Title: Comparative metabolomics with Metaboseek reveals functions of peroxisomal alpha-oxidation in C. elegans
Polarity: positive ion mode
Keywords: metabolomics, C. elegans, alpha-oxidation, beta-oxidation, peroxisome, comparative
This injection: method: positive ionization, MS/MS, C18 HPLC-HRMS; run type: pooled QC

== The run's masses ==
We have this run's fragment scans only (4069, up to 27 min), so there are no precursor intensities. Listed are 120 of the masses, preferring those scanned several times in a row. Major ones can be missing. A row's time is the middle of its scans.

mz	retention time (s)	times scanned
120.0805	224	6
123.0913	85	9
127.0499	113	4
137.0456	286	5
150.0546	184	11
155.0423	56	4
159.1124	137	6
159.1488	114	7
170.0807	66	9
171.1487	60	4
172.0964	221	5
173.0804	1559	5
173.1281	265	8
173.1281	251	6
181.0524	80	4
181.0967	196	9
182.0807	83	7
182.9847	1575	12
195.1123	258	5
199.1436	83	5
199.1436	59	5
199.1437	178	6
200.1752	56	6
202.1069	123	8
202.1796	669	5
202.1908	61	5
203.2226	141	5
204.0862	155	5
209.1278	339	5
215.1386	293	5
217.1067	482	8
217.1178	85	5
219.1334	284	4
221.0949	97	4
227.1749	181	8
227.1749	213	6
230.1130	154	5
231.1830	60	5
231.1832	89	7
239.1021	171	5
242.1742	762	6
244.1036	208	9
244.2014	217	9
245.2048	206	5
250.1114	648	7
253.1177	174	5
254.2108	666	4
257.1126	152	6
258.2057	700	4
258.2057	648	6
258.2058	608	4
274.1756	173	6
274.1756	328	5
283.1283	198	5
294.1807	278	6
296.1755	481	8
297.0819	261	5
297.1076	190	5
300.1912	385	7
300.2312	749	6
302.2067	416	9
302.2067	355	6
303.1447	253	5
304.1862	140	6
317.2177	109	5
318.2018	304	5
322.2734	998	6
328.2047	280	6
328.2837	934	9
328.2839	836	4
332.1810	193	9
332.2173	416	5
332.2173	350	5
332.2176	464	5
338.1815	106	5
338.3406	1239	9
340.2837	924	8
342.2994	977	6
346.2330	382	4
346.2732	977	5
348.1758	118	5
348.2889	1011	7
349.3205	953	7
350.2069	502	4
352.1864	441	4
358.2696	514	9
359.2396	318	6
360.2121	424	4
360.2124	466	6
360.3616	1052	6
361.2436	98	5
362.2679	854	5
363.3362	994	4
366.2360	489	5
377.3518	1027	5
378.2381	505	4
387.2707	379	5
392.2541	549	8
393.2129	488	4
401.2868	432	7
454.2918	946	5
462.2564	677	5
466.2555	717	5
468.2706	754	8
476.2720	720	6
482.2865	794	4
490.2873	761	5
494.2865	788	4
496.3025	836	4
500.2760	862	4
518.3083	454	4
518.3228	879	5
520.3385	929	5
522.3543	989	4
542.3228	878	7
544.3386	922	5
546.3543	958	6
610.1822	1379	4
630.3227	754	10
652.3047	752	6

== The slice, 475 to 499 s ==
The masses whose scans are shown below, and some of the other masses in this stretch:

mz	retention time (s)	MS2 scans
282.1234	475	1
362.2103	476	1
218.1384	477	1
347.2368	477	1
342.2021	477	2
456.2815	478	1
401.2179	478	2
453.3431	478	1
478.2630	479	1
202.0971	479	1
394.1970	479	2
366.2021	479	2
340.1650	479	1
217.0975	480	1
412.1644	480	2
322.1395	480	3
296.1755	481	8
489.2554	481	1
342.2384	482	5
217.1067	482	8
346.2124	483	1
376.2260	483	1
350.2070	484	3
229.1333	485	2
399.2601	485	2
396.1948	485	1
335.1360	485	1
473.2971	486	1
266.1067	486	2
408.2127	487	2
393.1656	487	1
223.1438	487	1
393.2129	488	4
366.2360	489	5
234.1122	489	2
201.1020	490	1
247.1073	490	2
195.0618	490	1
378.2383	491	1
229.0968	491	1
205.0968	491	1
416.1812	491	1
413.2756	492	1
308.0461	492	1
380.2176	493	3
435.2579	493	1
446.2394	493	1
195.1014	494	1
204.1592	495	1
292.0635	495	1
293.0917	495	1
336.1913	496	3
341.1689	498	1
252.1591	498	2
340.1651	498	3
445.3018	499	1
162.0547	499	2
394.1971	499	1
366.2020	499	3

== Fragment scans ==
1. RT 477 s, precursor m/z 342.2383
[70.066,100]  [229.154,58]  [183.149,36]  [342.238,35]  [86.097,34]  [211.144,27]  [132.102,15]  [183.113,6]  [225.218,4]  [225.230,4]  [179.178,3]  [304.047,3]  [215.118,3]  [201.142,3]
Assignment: diprotin A, C17H31N3O4, [M+H]+, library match (level 2). SMILES N1(C(=O)C(N)C(C)CC)CCCC1C(=O)NC(C(=O)O)C(C)CC Regioisomers cannot be ruled out by MS2. (Carboxylic acids and derivatives)

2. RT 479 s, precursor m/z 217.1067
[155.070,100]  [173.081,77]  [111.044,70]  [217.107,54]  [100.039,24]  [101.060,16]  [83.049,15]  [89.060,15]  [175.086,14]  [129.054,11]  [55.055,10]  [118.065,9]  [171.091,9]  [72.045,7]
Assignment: [M+H]+ of C10H16O5; best candidate, uncertain: Lactone G (AA-DEG), O=C1CCCCC(=O)OCCOCCO1. (p = 0.60).
Possible structures for C10H16O5 [M+H]+ (probability):
  Lactone G (AA-DEG), O=C1CCCCC(=O)OCCOCCO1 (60%)
  something else (40%)

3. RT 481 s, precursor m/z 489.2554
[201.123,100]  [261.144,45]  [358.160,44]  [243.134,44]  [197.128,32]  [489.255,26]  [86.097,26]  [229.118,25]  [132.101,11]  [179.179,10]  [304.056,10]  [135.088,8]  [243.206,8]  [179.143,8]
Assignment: Likely formula C21H36N4O9 ([M+H]+, ion C21H37N4O9+). (p = 0.94) Likely class: Polypeptides.

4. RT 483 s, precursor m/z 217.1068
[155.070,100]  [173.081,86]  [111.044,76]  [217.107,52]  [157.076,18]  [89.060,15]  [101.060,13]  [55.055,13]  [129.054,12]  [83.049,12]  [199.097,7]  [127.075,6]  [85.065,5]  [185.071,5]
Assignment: Mass differences fit C6H10O5 to 55.055. [M+H]+ of C10H16O5; best candidate, uncertain: Lactone G (AA-DEG), O=C1CCCCC(=O)OCCOCCO1. (p = 0.61).
Possible structures for C10H16O5 [M+H]+ (probability):
  Lactone G (AA-DEG), O=C1CCCCC(=O)OCCOCCO1 (61%)
  something else (39%)

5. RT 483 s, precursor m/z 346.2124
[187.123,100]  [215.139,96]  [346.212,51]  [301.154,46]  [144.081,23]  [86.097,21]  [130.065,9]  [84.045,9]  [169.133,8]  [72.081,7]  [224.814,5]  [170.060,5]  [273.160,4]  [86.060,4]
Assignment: Likely formula C19H27N3O3 ([M+H]+, ion C19H28N3O3+). (p = 0.99). Likely class: Carboxylic acids and derivatives.
Possible structures for C19H27N3O3 [M+H]+ (probability):
  CC(C)CC(NC(=O)C(Cc1c[nH]c2ccccc12)N(C)C)C(=O)O (in silico) (6%)
  CCC(C)C(NC(=O)C(Cc1c[nH]c2ccccc12)N(C)C)C(=O)O (in silico) (4%)
  something else (90%)

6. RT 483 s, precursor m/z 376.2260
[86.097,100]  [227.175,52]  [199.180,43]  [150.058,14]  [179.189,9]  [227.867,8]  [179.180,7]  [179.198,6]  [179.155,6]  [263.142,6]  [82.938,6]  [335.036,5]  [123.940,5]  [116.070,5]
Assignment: Assigned product ions: 227.175 C12H23N2O2+, 199.180 C11H23N2O+, 86.097 C5H12N+. [M+H]+ of C17H33N3O4S; a weak lead is Leu-Ile-Met, CCC(C)C(NC(=O)C(N)CC(C)C)C(=O)NC(CCSC)C(=O)O or something close to it. (p = 0.51)

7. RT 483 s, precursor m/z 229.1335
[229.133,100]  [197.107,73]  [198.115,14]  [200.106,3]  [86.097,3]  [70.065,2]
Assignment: The ion is C14H17N2O+. (p = 0.99)

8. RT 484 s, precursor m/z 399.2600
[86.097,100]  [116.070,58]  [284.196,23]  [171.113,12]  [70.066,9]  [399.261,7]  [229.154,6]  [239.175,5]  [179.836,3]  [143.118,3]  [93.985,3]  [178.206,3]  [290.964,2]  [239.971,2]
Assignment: [M+H]+ of C19H34N4O5; a weak lead is Ile-Gly-Leu-Pro, CCC(C)C(N)C(=O)NCC(=O)NC(CC(C)C)C(=O)N1CCCC1C(=O)O or something close to it. (p = 0.52)

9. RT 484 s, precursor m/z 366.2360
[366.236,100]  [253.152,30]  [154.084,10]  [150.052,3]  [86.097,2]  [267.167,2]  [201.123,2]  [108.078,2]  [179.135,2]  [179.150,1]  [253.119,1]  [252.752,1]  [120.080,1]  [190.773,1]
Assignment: Fragment formulas: 253.152 C11H22N2NaO3+, 154.084 C6H13NNaO2+. Likely formula C17H33N3O4 ([M+Na]+, ion C17H33N3NaO4+). (p = 0.89)

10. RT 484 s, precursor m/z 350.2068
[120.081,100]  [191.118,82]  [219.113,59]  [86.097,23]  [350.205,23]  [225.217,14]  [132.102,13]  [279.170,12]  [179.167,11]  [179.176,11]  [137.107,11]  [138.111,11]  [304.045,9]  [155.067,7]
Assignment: Likely formula C18H27N3O4 ([M+H]+, ion C18H28N3O4+). (p = 0.94).
Possible structures for C18H27N3O4 [M+H]+ (probability):
  Ala-Phe-Leu, CC(C)CC(NC(=O)C(Cc1ccccc1)NC(=O)C(C)N)C(=O)O (10%)
  Ala-Phe-Ile, CCC(C)C(NC(=O)C(Cc1ccccc1)NC(=O)C(C)N)C(=O)O (6%)
  something else (84%)

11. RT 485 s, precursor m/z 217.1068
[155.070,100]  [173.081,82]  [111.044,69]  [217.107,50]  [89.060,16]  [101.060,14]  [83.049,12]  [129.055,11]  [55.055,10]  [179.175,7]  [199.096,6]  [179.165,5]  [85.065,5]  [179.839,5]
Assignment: Mass differences fit C6H10O5 to 55.055. Fragment formulas: 173.081 C8H13O4+, 155.070 C8H11O3+, 111.044 C6H7O2+, 101.060 C5H9O2+, 89.060 C4H9O2+, 83.049 C5H7O+. [M+H]+ of C10H16O5; best candidate, uncertain: Lactone G (AA-DEG), O=C1CCCCC(=O)OCCOCCO1. (p = 0.61).
Possible structures for C10H16O5 [M+H]+ (probability):
  Lactone G (AA-DEG), O=C1CCCCC(=O)OCCOCCO1 (61%)
  something else (39%)

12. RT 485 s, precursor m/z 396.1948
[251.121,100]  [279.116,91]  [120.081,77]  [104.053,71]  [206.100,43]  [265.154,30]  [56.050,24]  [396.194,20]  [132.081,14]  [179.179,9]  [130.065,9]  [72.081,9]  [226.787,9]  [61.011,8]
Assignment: Peaks explained: 279.116 C14H19N2O2S+, 251.121 C13H19N2OS+. Likely formula C19H29N3O4S ([M+H]+, ion C19H30N3O4S+). (p = 0.75).
Possible structures for C19H29N3O4S [M+H]+ (probability):
  Met-Phe-Val, CSCCC(N)C(=O)NC(Cc1ccccc1)C(=O)NC(C(=O)O)C(C)C (21%)
  Phe-Met-Val, CSCCC(NC(=O)C(N)Cc1ccccc1)C(=O)NC(C(=O)O)C(C)C (15%)
  CCOC(=O)C(C)NC(=O)C(Cc1ccccc1)NC(=O)C(N)CCSC (in silico) (3%)
  CCCC(NC(=O)C(Cc1ccccc1)NC(=O)C(N)CCSC)C(=O)O (in silico) (3%)
  something else (58%)

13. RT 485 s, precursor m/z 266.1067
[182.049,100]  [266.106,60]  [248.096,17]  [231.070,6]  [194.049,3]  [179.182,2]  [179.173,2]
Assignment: Mass differences fit H2O to 248.096. Fragments: 248.096 C11H14N5S+, 231.070 C11H11N4S+, 182.049 C6H8N5S+. Likely CSc1nc(NCC=C(C)CO)c2[nH]cnc2n1 (C11H15N5OS, [M+H]+). (p = 0.79). Likely class: Imidazopyrimidines.
Possible structures for C11H15N5OS [M+H]+ (probability):
  CSc1nc(NCC=C(C)CO)c2[nH]cnc2n1 (79%)
  something else (21%)

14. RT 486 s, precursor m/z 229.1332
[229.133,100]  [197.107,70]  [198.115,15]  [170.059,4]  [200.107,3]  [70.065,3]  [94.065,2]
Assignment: The ion is C14H17N2O+. (p = 0.99)

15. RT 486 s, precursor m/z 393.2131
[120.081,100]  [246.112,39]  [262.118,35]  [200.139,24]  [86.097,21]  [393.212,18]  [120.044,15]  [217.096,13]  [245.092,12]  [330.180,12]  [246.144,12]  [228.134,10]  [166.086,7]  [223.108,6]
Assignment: Peaks explained: 262.118 C13H16N3O3+, 246.112 C14H16NO3+, 200.139 C9H18N3O2+, 120.081 C8H10N+, 120.044 C7H6NO+, 86.097 C5H12N+. Likely formula C19H28N4O5 ([M+H]+, ion C19H29N4O5+). (p = 0.94). Likely class: Polypeptides.
Possible structures for C19H28N4O5 [M+H]+ (probability):
  Phe-Asn-Ile, CCC(C)C(NC(=O)C(CC(N)=O)NC(=O)C(N)Cc1ccccc1)C(=O)O (12%)
  Phe-Asn-Leu, CC(C)CC(NC(=O)C(CC(N)=O)NC(=O)C(N)Cc1ccccc1)C(=O)O (4%)
  something else (84%)

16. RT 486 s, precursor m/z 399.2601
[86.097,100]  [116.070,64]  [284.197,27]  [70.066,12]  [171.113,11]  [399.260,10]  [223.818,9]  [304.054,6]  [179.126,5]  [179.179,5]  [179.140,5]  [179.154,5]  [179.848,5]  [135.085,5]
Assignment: Likely formula C19H34N4O5 ([M+H]+, ion C19H35N4O5+). This scan alone may not settle the call. (p = 0.79)

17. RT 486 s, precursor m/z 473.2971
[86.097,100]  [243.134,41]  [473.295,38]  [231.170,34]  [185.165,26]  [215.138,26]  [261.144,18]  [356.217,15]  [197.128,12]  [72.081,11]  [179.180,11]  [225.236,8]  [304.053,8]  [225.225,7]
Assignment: Peaks explained: 243.134 C11H19N2O4+, 86.097 C5H12N+. Likely formula C22H40N4O7 ([M+H]+, ion C22H41N4O7+). (p = 0.94)

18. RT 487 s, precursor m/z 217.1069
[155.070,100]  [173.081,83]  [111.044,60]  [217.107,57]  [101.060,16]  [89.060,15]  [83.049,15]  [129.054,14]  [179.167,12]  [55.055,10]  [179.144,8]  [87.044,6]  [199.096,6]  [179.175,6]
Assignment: Assigned ions: 173.081 C8H13O4+, 155.070 C8H11O3+, 111.044 C6H7O2+, 101.060 C5H9O2+, 89.060 C4H9O2+, 83.049 C5H7O+. [M+H]+ of C10H16O5; best candidate, uncertain: Lactone G (AA-DEG), O=C1CCCCC(=O)OCCOCCO1. (p = 0.60).
Possible structures for C10H16O5 [M+H]+ (probability):
  Lactone G (AA-DEG), O=C1CCCCC(=O)OCCOCCO1 (60%)
  something else (40%)

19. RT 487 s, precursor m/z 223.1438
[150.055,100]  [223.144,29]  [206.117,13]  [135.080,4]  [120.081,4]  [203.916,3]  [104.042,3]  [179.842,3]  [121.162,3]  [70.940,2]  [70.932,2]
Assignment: The ion is C12H19N2O2+. (p = 0.96)

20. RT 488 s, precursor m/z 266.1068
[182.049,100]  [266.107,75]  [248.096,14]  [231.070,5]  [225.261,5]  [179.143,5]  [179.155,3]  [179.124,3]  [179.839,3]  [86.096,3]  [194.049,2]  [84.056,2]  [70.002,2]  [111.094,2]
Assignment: Mass differences fit H2O to 248.096. Likely CSc1nc(NCC=C(C)CO)c2[nH]cnc2n1 (C11H15N5OS, [M+H]+). (p = 0.78). Likely class: Imidazopyrimidines.
Possible structures for C11H15N5OS [M+H]+ (probability):
  CSc1nc(NCC=C(C)CO)c2[nH]cnc2n1 (78%)
  something else (22%)

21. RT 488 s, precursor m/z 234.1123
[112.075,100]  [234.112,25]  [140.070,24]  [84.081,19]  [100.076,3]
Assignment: Peaks explained: 140.070 C7H10NO2+, 112.075 C6H10NO+. Likely formula C13H15NO3 ([M+H]+, ion C13H16NO3+). (p = 0.99). Likely class: Organooxygen compounds.
Possible structures for C13H15NO3 [M+H]+ (probability):
  1-[2-(4-hydroxyphenyl)-2-oxoethyl]piperidin-2-one, O=C(CN1CCCCC1=O)c1ccc(O)cc1 (50%)
  1-[2-(2-hydroxyphenyl)-2-oxoethyl]piperidin-2-one, O=C(CN1CCCCC1=O)c1ccccc1O (16%)
  something else (34%)

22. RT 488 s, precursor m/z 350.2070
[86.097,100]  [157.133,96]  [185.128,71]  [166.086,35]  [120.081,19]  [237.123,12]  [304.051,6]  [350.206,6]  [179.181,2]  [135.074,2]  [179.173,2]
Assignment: Fragments: 185.128 C9H17N2O2+, 157.133 C8H17N2O+, 86.097 C5H12N+. Likely Ile-Ala-Phe, CCC(C)C(N)C(=O)NC(C)C(=O)NC(Cc1ccccc1)C(=O)O or a close isomer (C18H27N3O4, [M+H]+). (p = 0.72) Likely class: Polypeptides.

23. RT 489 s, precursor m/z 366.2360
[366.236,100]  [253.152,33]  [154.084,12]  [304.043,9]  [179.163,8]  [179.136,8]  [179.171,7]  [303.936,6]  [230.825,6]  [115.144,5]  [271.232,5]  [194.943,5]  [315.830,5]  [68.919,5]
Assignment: The ion is C17H33N3NaO4+. This scan alone may not settle the call.

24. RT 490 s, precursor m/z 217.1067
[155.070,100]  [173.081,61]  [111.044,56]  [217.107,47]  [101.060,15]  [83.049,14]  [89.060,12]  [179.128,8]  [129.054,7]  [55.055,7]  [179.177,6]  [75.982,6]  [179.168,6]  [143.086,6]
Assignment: Peaks explained: 173.081 C8H13O4+, 155.070 C8H11O3+. [M+H]+ of C10H16O5; best candidate, uncertain: Lactone G (AA-DEG), O=C1CCCCC(=O)OCCOCCO1. (p = 0.61).
Possible structures for C10H16O5 [M+H]+ (probability):
  Lactone G (AA-DEG), O=C1CCCCC(=O)OCCOCCO1 (61%)
  something else (39%)

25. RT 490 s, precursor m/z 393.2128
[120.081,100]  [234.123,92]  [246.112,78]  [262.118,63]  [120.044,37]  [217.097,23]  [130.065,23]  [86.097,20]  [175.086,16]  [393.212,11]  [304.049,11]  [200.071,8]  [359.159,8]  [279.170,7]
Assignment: Assigned ions: 234.123 C12H16N3O2+, 120.081 C8H10N+. [M+H]+ of C19H28N4O5; a weak lead is Asn-Phe-Leu, CC(C)CC(NC(=O)C(Cc1ccccc1)NC(=O)C(N)CC(N)=O)C(=O)O or something close to it. (p = 0.52). Likely class: Polypeptides.
Possible structures for C19H28N4O5 [M+H]+ (probability):
  Asn-Phe-Leu, CC(C)CC(NC(=O)C(Cc1ccccc1)NC(=O)C(N)CC(N)=O)C(=O)O (32%)
  Asn-Phe-Ile, CCC(C)C(NC(=O)C(Cc1ccccc1)NC(=O)C(N)CC(N)=O)C(=O)O (9%)
  something else (59%)

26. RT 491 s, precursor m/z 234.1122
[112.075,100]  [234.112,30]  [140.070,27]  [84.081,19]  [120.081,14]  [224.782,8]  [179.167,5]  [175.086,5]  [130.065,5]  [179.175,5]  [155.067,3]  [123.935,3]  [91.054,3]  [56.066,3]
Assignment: Fragment formulas: 140.070 C7H10NO2+, 112.075 C6H10NO+. Likely formula C13H15NO3 ([M+H]+, ion C13H16NO3+). (p = 0.96). Likely class: Organooxygen compounds.
Possible structures for C13H15NO3 [M+H]+ (probability):
  1-[2-(4-hydroxyphenyl)-2-oxoethyl]piperidin-2-one, O=C(CN1CCCCC1=O)c1ccc(O)cc1 (50%)
  1-[2-(2-hydroxyphenyl)-2-oxoethyl]piperidin-2-one, O=C(CN1CCCCC1=O)c1ccccc1O (16%)
  something else (34%)

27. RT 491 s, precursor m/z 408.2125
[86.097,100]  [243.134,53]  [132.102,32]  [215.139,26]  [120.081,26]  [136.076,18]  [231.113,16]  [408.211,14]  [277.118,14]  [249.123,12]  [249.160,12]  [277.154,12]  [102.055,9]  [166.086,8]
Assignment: Likely formula C20H29N3O6 ([M+H]+, ion C20H30N3O6+). (p = 0.97). Likely class: Polypeptides.
Possible structures for C20H29N3O6 [M+H]+ (probability):
  Glu-Phe-Ile, CCC(C)C(NC(=O)C(Cc1ccccc1)NC(=O)C(N)CCC(=O)O)C(=O)O (10%)
  Glu-Ile-Phe, CCC(C)C(NC(=O)C(N)CCC(=O)O)C(=O)NC(Cc1ccccc1)C(=O)O (7%)
  something else (83%)

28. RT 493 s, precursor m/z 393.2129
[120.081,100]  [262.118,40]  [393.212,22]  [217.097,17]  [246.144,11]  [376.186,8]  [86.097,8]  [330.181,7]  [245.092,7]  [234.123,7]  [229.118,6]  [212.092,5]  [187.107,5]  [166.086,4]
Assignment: Fragments: 262.118 C13H16N3O3+, 246.144 C10H20N3O4+, 217.097 C12H13N2O2+, 120.081 C8H10N+. Likely formula C19H28N4O5 ([M+H]+, ion C19H29N4O5+). (p = 0.97). Likely class: Polypeptides.
Possible structures for C19H28N4O5 [M+H]+ (probability):
  Phe-Asn-Ile, CCC(C)C(NC(=O)C(CC(N)=O)NC(=O)C(N)Cc1ccccc1)C(=O)O (12%)
  Phe-Asn-Leu, CC(C)CC(NC(=O)C(CC(N)=O)NC(=O)C(N)Cc1ccccc1)C(=O)O (4%)
  something else (84%)

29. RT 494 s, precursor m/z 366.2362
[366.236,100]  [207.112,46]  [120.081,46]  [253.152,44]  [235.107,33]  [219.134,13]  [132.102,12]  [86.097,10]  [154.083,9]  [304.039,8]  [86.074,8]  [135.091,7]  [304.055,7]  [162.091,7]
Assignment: Likely formula C17H33N3O4 ([M+Na]+, ion C17H33N3NaO4+). This scan alone may not settle the call. (p = 0.78)

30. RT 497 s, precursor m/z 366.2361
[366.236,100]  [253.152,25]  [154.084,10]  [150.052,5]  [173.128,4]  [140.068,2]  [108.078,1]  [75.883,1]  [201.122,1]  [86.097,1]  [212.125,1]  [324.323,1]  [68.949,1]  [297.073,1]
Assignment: [M+Na]+ of C17H33N3O4; a weak lead is Val-Leu-Ile, CCC(C)C(NC(=O)C(CC(C)C)NC(=O)C(N)C(C)C)C(=O)O or something close to it. (p = 0.51) Likely class: Polypeptides. This ion alone may not settle the call.

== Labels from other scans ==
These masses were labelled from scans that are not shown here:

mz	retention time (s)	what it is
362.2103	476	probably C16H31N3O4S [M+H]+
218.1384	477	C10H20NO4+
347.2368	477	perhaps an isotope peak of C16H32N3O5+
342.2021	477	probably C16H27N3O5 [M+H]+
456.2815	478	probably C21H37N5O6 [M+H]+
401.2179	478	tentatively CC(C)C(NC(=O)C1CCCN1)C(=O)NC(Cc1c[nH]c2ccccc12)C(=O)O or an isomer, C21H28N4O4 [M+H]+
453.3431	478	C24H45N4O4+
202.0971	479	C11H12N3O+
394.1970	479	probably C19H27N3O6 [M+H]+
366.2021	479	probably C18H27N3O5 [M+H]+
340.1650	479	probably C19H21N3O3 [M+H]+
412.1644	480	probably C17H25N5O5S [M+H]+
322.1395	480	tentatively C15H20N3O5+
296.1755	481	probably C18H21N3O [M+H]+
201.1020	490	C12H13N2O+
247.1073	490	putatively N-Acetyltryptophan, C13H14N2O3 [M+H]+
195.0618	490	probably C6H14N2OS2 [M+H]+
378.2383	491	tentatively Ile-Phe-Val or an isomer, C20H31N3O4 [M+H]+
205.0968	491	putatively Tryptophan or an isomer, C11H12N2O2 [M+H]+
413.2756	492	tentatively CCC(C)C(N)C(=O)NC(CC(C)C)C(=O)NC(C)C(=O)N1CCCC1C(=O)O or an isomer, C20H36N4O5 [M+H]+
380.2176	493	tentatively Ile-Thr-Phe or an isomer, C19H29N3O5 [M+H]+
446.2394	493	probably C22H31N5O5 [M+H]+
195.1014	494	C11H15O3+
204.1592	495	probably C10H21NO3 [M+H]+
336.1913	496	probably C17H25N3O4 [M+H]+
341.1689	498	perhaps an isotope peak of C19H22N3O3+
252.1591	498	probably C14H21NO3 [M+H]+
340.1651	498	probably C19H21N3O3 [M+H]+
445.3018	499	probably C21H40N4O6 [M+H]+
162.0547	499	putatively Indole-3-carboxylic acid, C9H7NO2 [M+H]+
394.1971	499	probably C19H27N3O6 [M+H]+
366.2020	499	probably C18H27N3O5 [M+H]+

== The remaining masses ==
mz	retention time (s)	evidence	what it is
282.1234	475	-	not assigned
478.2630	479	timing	probably [M+Na]+ of the molecule that gives 456.2815 (C21H37N5O6)
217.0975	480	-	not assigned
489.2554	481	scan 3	probably C21H36N4O9 [M+H]+
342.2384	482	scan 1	putatively diprotin A or an isomer, C17H31N3O4 [M+H]+
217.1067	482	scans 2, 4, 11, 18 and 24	tentatively Lactone G (AA-DEG), C10H16O5 [M+H]+, usually a lab contaminant
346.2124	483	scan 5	probably C19H27N3O3 [M+H]+
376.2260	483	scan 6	tentatively Leu-Ile-Met or an isomer, C17H33N3O4S [M+H]+
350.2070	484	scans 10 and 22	likely Ile-Ala-Phe or an isomer, C18H27N3O4 [M+H]+
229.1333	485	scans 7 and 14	C14H17N2O+
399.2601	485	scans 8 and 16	tentatively Ile-Gly-Leu-Pro or an isomer, C19H34N4O5 [M+H]+
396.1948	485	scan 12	probably C19H29N3O4S [M+H]+
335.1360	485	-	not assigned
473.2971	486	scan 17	probably C22H40N4O7 [M+H]+
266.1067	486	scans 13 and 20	likely CSc1nc(NCC=C(C)CO)c2[nH]cnc2n1, C11H15N5OS [M+H]+
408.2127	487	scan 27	probably C20H29N3O6 [M+H]+
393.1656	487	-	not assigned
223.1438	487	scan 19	C12H19N2O2+
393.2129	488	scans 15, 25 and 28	tentatively Asn-Phe-Leu or an isomer, C19H28N4O5 [M+H]+
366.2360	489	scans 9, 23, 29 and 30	tentatively Val-Leu-Ile or an isomer, C17H33N3O4 [M+Na]+
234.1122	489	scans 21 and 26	probably C13H15NO3 [M+H]+
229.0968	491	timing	probably [M+H-H2O]+ of the molecule that gives 247.1073 (putatively N-Acetyltryptophan)
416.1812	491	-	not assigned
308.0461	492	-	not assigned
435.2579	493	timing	probably [M+Na]+ of the molecule that gives 413.2756 (C20H36N4O5)
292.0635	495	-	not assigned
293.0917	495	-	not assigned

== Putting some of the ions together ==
- At 478 s, 2 masses probably come from one molecule, C21H37N5O6: 456.2815 [M+H]+ and 478.2630 [M+Na]+.
- At 490 s, 2 masses probably come from one molecule, putatively N-Acetyltryptophan (C13H14N2O3): 247.1073 [M+H]+ and 229.0968 [M+H-H2O]+.
- At 492 s, 2 masses probably come from one molecule, tentatively CCC(C)C(N)C(=O)NC(CC(C)C)C(=O)NC(C)C(=O)N1CCCC1C(=O)O or an isomer (C20H36N4O5): 413.2756 [M+H]+ and 435.2579 [M+Na]+.